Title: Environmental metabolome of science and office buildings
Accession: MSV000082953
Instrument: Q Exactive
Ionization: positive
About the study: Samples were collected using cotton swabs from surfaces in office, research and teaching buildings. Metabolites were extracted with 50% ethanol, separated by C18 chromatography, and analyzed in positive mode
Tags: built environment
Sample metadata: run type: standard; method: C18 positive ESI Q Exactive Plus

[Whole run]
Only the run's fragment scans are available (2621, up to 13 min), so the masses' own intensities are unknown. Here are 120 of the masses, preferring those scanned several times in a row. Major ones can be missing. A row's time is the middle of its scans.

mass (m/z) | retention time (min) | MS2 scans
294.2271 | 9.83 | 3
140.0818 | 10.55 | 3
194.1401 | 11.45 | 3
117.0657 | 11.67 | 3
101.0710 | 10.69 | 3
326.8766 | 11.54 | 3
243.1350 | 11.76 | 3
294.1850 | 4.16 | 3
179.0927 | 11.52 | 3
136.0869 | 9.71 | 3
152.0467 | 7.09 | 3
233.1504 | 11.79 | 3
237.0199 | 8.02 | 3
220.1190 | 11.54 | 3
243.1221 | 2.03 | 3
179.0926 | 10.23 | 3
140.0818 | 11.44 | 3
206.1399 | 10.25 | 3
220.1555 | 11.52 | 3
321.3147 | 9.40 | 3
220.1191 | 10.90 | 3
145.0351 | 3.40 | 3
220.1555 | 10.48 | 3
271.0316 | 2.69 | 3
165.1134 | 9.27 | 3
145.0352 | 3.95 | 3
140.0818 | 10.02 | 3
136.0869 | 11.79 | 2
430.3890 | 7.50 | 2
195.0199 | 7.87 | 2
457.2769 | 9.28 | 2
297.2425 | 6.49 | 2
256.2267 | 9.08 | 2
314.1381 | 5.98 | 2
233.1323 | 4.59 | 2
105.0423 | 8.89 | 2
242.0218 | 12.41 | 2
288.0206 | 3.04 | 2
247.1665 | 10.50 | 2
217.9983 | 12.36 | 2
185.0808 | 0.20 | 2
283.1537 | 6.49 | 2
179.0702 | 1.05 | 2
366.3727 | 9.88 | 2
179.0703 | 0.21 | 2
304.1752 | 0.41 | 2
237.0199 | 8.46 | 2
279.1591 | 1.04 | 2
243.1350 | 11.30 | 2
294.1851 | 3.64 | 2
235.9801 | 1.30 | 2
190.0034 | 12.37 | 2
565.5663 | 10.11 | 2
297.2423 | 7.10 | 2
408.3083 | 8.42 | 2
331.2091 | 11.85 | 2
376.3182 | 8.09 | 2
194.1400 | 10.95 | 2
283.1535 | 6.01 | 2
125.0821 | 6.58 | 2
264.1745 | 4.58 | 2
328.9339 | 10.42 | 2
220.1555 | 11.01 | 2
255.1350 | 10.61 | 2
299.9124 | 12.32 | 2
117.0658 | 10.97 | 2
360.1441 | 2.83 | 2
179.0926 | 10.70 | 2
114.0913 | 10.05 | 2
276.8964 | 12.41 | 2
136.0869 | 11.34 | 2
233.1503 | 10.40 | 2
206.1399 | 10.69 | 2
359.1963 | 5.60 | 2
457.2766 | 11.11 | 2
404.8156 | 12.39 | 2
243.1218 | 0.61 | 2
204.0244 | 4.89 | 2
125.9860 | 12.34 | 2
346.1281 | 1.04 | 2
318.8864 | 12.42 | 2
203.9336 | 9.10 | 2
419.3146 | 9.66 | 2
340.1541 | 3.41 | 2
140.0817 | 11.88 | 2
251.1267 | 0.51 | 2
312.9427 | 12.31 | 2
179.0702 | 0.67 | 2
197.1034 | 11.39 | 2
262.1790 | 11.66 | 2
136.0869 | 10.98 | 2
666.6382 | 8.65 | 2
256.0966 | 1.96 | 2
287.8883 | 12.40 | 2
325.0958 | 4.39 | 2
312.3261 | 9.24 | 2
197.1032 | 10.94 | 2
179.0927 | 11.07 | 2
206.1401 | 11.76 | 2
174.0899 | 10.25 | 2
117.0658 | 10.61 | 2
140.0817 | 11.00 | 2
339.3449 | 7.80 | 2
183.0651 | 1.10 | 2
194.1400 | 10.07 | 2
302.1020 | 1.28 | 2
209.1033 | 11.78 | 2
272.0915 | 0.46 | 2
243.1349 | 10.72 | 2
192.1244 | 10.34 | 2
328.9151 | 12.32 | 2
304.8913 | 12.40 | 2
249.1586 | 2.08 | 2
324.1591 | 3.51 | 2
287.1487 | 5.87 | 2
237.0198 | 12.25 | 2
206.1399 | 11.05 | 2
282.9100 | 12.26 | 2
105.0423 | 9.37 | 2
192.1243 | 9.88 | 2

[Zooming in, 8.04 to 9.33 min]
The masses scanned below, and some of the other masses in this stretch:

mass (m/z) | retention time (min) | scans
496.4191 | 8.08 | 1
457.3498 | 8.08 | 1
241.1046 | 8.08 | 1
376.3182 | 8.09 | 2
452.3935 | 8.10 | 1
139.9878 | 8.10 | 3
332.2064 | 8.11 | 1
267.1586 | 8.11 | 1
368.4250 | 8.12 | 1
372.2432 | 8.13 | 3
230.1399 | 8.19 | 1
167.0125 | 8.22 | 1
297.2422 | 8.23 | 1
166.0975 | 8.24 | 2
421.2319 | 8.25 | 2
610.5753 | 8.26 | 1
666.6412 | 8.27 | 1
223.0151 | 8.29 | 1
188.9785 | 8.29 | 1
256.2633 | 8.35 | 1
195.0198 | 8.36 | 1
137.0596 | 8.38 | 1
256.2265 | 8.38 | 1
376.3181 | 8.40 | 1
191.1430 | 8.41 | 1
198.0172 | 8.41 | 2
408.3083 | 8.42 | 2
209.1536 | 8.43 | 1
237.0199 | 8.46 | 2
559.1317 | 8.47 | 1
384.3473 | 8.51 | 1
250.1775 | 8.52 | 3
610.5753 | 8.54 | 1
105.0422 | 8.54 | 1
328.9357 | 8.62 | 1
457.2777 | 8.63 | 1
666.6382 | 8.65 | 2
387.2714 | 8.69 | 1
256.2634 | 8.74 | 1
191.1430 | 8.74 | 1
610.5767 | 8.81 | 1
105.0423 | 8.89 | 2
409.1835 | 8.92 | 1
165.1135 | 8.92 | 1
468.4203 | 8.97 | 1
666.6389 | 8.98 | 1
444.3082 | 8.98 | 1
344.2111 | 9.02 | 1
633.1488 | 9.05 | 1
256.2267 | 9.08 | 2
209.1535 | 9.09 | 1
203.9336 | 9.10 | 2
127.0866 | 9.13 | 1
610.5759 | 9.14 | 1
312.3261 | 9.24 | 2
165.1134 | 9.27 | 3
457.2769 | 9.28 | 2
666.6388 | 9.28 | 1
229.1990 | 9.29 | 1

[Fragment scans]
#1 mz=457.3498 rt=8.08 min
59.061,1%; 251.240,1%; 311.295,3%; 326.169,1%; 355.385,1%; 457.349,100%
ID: Composition C24H50NaO6+; not identified further. Another ion of the same compound would help confirm this.

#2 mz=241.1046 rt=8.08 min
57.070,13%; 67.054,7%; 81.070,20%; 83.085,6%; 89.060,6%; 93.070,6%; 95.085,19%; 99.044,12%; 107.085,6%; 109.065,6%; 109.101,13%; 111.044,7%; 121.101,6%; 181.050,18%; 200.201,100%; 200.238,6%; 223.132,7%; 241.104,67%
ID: Best ion formula, uncertain: C10H18NaO5+.

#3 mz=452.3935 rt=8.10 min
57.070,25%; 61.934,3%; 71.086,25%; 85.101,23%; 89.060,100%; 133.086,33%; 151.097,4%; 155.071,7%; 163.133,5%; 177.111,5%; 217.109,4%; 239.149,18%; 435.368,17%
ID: Tentatively CCCCCCCCCCCCCCOCCOCCOCCOCCOCCO or a related isomer (C24H50O6, [M+NH4]+).
Peak assignments:
- m/z 57.070 C4H9+
- m/z 71.086 C5H11+
- m/z 85.101 C6H13+
- m/z 151.097 C6H15O4+
- m/z 155.071 C8H11O3+
- m/z 163.133 C8H19O3+
- m/z 239.149 C10H23O6+
- m/z 435.368 C24H51O6+ (NH3 lost)

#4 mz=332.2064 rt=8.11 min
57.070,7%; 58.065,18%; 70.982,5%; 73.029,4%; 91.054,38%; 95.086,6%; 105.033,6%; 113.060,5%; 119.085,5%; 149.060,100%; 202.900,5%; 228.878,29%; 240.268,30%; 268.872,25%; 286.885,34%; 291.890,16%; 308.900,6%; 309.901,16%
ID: Best ion formula, uncertain: C16H30NO6+. The call may need more than this one scan.
Peak assignments:
- m/z 57.070 C4H9+
- m/z 58.065 C3H8N+
- m/z 91.054 C7H7+
- m/z 95.086 C7H11+
- m/z 105.033 C7H5O+
- m/z 113.060 C6H9O2+
- m/z 119.085 C9H11+
- m/z 149.060 C9H9O2+

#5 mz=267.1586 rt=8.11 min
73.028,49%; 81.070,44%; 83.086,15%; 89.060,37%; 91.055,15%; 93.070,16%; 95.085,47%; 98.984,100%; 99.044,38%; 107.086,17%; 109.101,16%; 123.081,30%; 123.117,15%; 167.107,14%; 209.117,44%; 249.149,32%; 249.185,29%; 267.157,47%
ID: Ion C15H23O4+, likely [M+H]+ of C15H22O4; structure open.
Peak assignments:
- m/z 73.028 C3H5O2+ (C12H18O2 lost)
- m/z 81.070 C6H9+ (C9H14O4 lost)
- m/z 83.086 C6H11+ (C9H12O4 lost)
- m/z 91.055 C7H7+ (C8H16O4 lost)
- m/z 93.070 C7H9+ (C8H14O4 lost)
- m/z 95.085 C7H11+ (C8H12O4 lost)
- m/z 99.044 C5H7O2+ (C10H16O2 lost)
- m/z 107.086 C8H11+ (C7H12O4 lost)
- m/z 109.101 C8H13+ (C7H10O4 lost)
- m/z 123.081 C8H11O+ (C7H12O3 lost)
- m/z 123.117 C9H15+ (C6H8O4 lost)
- m/z 167.107 C10H15O2+ (C5H8O2 lost)
- m/z 209.117 C12H17O3+ (C3H6O lost)
- m/z 249.149 C15H21O3+ (H2O lost)
- m/z 267.157 precursor

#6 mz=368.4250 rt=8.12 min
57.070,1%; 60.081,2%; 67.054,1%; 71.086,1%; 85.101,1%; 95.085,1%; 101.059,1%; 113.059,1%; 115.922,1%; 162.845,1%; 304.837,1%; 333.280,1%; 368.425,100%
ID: [M]+ of C25H54N; probably docosyl(trimethyl)azanium, CCCCCCCCCCCCCCCCCCCCCC[N+](C)(C)C or a near isomer.

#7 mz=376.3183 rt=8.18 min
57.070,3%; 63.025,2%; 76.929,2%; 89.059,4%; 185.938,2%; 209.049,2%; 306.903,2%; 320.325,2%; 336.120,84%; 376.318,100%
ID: Composition C22H43NNaO2+; not identified further. Another ion of the same compound would help confirm this.

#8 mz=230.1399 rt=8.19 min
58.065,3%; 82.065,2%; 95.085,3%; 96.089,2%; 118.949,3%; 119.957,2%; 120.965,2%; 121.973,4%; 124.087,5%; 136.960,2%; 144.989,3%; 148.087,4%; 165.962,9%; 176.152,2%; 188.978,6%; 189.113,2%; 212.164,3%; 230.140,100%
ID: Best ion formula, uncertain: C12H16N5+. The call may need more than this one scan.

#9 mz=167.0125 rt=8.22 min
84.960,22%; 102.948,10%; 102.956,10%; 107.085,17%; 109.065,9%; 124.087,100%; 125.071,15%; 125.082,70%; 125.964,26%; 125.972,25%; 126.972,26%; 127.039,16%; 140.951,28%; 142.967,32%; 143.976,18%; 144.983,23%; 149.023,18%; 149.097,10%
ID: Likely inorganic or metal-containing ion. A better scan would help confirm this.

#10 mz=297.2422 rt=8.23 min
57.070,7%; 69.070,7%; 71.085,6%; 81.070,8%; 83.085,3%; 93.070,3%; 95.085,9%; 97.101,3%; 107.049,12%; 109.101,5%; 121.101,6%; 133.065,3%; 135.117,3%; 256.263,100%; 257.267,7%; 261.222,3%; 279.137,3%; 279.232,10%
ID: Composition C18H33O3+; not identified further. Some main peaks are unassigned, so the spectrum may be mixed.

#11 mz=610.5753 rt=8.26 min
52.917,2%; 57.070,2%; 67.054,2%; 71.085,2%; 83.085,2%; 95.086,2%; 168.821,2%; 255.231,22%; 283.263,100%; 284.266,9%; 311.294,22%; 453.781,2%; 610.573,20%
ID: Composition C38H76NO4+; not identified further.
Peak assignments:
- m/z 255.231 C16H31O2+
- m/z 283.263 C18H35O2+
- m/z 311.294 C20H39O2+
- m/z 610.573 precursor

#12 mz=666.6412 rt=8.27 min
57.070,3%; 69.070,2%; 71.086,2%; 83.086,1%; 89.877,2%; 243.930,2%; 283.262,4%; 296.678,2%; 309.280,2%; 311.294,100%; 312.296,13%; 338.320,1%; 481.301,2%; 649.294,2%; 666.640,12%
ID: Best ion formula, uncertain: C42H84NO4+.
Peak assignments:
- m/z 311.294 C20H39O2+
- m/z 666.640 precursor

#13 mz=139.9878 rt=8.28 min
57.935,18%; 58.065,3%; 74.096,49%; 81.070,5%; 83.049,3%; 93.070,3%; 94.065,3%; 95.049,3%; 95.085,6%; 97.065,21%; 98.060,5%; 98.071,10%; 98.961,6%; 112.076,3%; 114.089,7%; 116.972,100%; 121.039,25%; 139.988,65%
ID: Likely inorganic or metal-containing ion. A better scan would help confirm this.

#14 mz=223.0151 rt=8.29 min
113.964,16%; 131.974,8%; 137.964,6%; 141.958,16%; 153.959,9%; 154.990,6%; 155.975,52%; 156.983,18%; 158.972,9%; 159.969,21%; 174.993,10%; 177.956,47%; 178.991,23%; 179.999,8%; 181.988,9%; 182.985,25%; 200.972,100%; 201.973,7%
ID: Likely inorganic or metal-containing ion.

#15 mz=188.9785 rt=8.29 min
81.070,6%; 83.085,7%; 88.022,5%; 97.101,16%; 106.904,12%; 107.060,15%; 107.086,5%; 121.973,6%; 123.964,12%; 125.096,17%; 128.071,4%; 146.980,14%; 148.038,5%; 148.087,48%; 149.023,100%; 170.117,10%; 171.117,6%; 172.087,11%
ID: Likely inorganic or metal-containing ion. A better scan would help confirm this.

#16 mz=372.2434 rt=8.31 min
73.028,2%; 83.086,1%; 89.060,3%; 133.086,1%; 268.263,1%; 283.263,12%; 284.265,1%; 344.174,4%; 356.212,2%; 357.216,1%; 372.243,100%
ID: Best ion formula, uncertain: C25H30N3+.

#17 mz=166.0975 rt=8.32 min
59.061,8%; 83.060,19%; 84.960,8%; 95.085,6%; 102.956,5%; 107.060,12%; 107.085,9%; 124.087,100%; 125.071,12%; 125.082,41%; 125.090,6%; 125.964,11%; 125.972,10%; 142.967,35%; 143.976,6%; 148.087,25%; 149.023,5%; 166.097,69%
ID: Ion C8H12N3O+, likely [M+H]+ of C8H11N3O; structure open.
Peak assignments:
- m/z 59.061 C2H7N2+ (C6H5NO lost)
- m/z 83.060 C4H7N2+ (C4H5NO lost)
- m/z 95.085 C7H11+ (CHN3O lost)
- m/z 107.060 C6H7N2+ (C2H5NO lost)
- m/z 124.087 C6H10N3+ (C2H2O lost)
- m/z 125.071 C6H9N2O+ (C2H3N lost)
- m/z 148.087 C8H10N3+ (H2O lost)
- m/z 166.097 precursor

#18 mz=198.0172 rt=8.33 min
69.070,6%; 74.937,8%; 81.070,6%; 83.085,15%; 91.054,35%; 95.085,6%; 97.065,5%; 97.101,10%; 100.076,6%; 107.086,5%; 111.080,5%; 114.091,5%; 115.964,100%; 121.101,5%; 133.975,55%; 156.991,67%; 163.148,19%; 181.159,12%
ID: Unknown.

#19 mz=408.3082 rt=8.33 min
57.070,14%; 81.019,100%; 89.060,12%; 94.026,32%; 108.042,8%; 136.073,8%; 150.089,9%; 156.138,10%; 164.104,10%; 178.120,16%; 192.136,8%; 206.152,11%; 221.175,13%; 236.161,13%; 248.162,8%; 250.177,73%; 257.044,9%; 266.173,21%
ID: Ion C22H43NNaO4+, likely [M+Na]+ of C22H43NO4; structure open. A better scan would help confirm this.
Peak assignments:
- m/z 57.070 C4H9+
- m/z 94.026 C3H5NNaO+
- m/z 108.042 C4H7NNaO+
- m/z 136.073 C6H11NNaO+
- m/z 150.089 C7H13NNaO+
- m/z 156.138 C9H18NO+
- m/z 164.104 C8H15NNaO+
- m/z 178.120 C9H17NNaO+
- m/z 192.136 C10H19NNaO+
- m/z 206.152 C11H21NNaO+
- m/z 221.175 C11H25O4+ (C11H18NNa lost)
- m/z 236.161 C12H23NNaO2+ (C10H20O2 lost)
- m/z 248.162 C13H23NNaO2+ (C9H20O2 lost)
- m/z 250.177 C13H25NNaO2+ (C9H18O2 lost)
- m/z 266.173 C13H25NNaO3+ (C9H18O lost)

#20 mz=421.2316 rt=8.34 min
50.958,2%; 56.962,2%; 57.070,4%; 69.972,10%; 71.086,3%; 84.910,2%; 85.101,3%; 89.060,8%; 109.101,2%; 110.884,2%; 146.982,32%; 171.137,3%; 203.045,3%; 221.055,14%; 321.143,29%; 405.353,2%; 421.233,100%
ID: Likely Tri(butoxyethyl)phosphate, CCCCOCCOP(=O)(OCCOCCCC)OCCOCCCC (C18H39O7P, [M+Na]+). Class: Organic phosphoric acids and derivatives.
Peak assignments:
- m/z 57.070 C4H9+ (piece *CCCC)
- m/z 71.086 C5H11+
- m/z 85.101 C6H13+
- m/z 89.060 C4H9O2+
- m/z 109.101 C8H13+
- m/z 146.982 C2H5NaO4P+
- m/z 171.137 C10H19O2+
- m/z 203.045 C6H13NaO4P+
- m/z 221.055 C6H15NaO5P+
- m/z 321.143 C12H27NaO6P+ (C6H12O lost)
- m/z 421.233 precursor
Candidates for C18H39O7P [M+Na]+, with the chance of each:
- Tri(butoxyethyl)phosphate, CCCCOCCOP(=O)(OCCOCCCC)OCCOCCCC: 88%
- not listed: 12%

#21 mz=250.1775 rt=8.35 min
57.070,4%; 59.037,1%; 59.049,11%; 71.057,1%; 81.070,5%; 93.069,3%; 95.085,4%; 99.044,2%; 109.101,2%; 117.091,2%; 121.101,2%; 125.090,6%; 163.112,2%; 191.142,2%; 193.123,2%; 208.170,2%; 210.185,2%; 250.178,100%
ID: Tentatively 13-aminotridec-8-enoic acid, NCCCCC=CCCCCCCC(=O)O or a related isomer (C13H25NO2, [M+Na]+). Class: Fatty Acyls. Another ion of the same compound would help confirm this.
Peak assignments:
- m/z 57.070 C4H9+ (C9H16NNaO2 lost)
- m/z 59.049 C3H7O+ (C10H18NNaO lost)
- m/z 81.070 C6H9+ (C7H16NNaO2 lost)
- m/z 93.069 C7H9+
- m/z 95.085 C7H11+ (C6H14NNaO2 lost)
- m/z 99.044 C5H7O2+ (C8H18NNa lost)
- m/z 109.101 C8H13+ (C5H12NNaO2 lost)
- m/z 117.091 C6H13O2+ (C7H12NNa lost)
- m/z 121.101 C9H13+
- m/z 163.112 C11H15O+
- m/z 191.142 C13H19O+
- m/z 208.170 C13H22NO+
- m/z 210.185 C13H24NO+ (HNaO lost)
- m/z 250.178 precursor

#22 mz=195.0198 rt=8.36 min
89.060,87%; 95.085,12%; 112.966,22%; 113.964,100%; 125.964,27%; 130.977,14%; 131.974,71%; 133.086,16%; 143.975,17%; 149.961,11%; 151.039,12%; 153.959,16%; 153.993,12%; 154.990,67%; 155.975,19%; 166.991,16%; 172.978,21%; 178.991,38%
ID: Losses from the precursor: C2H7N to 149.961.

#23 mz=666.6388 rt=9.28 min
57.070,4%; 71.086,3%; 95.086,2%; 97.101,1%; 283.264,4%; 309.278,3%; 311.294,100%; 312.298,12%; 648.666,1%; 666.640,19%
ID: Best ion formula, uncertain: C42H84NO4+.
Peak assignments:
- m/z 283.264 C18H35O2+
- m/z 311.294 C20H39O2+
- m/z 666.640 precursor

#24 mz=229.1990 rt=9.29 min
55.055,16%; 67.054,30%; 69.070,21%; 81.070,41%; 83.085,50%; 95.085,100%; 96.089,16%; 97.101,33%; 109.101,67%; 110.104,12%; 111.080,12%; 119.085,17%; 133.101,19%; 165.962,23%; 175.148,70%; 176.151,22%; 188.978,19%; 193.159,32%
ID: Composition C13H26NO2+; not identified further. The selected precursor is its M+1 isotope peak.

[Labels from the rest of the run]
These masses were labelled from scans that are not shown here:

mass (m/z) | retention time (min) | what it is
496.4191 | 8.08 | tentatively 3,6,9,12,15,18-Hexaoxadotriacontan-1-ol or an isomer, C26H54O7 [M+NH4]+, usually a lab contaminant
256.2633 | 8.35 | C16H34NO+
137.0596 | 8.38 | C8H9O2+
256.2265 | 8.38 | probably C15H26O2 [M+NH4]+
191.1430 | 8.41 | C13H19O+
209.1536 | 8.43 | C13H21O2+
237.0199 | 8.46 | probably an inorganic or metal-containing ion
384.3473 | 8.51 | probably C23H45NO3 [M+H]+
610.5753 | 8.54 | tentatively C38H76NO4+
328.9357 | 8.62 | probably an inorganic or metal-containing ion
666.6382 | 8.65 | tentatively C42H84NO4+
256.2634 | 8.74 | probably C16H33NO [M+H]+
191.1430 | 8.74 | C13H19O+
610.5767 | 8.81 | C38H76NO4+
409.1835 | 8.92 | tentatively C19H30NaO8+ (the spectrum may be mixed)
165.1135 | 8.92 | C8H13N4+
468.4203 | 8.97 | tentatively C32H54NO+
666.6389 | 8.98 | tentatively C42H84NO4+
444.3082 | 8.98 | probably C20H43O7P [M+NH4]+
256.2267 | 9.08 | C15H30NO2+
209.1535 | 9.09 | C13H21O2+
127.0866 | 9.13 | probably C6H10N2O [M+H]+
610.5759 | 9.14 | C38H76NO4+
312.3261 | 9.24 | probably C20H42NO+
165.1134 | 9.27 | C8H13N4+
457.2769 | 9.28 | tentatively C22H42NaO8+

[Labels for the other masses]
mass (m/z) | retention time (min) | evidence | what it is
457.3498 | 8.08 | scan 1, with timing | probably [M+Na]+ of the molecule that gives 452.3935 (tentatively CCCCCCCCCCCCCCOCCOCCOCCOCCOCCO or an isomer), usually a lab contaminant
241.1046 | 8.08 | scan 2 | tentatively C10H18NaO5+
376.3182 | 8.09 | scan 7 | probably C22H43NNaO2+
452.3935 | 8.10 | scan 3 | tentatively CCCCCCCCCCCCCCOCCOCCOCCOCCOCCO or an isomer, C24H50O6 [M+NH4]+, usually a lab contaminant
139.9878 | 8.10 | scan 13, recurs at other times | probably an inorganic or metal-containing ion (perhaps background, or a peak's tail)
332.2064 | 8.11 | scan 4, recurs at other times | tentatively C16H30NO6+ (perhaps background, or a peak's tail)
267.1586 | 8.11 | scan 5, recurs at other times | probably C15H22O4 [M+H]+ (perhaps background, or a peak's tail)
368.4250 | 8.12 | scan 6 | likely docosyl(trimethyl)azanium or an isomer, C25H54N [M]+, usually a lab contaminant
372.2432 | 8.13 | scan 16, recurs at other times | tentatively C25H30N3+ (perhaps background, or a peak's tail)
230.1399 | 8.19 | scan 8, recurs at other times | tentatively C12H16N5+ (perhaps background, or a peak's tail)
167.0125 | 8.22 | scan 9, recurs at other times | probably an inorganic or metal-containing ion (perhaps background, or a peak's tail)
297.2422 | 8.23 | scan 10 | probably C18H33O3+ (the spectrum may be mixed)
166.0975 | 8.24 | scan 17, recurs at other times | probably C8H11N3O [M+H]+ (perhaps background, or a peak's tail)
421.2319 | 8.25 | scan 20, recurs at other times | likely Tri(butoxyethyl)phosphate, C18H39O7P [M+Na]+, usually a lab contaminant (perhaps background, or a peak's tail)
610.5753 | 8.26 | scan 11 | C38H76NO4+
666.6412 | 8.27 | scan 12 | tentatively C42H84NO4+
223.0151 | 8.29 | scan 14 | probably an inorganic or metal-containing ion
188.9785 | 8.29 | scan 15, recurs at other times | probably an inorganic or metal-containing ion (perhaps background, or a peak's tail)
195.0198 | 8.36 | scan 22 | no label
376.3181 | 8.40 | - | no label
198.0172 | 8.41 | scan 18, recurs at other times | no label (perhaps background, or a peak's tail)
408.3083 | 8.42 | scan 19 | probably C22H43NO4 [M+Na]+
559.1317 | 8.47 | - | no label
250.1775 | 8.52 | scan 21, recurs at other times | tentatively 13-aminotridec-8-enoic acid or an isomer, C13H25NO2 [M+Na]+ (perhaps background, or a peak's tail)
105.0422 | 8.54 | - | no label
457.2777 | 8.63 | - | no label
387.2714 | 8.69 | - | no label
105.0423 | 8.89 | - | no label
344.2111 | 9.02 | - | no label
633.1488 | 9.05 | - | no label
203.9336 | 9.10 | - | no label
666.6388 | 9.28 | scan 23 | tentatively C42H84NO4+
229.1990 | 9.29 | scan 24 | perhaps an isotope peak of C13H26NO2+

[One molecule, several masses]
- At 8.10 min, 2 masses probably come from one molecule, tentatively CCCCCCCCCCCCCCOCCOCCOCCOCCOCCO or an isomer (C24H50O6), usually a lab contaminant: 452.3935 [M+NH4]+ and 457.3498 [M+Na]+.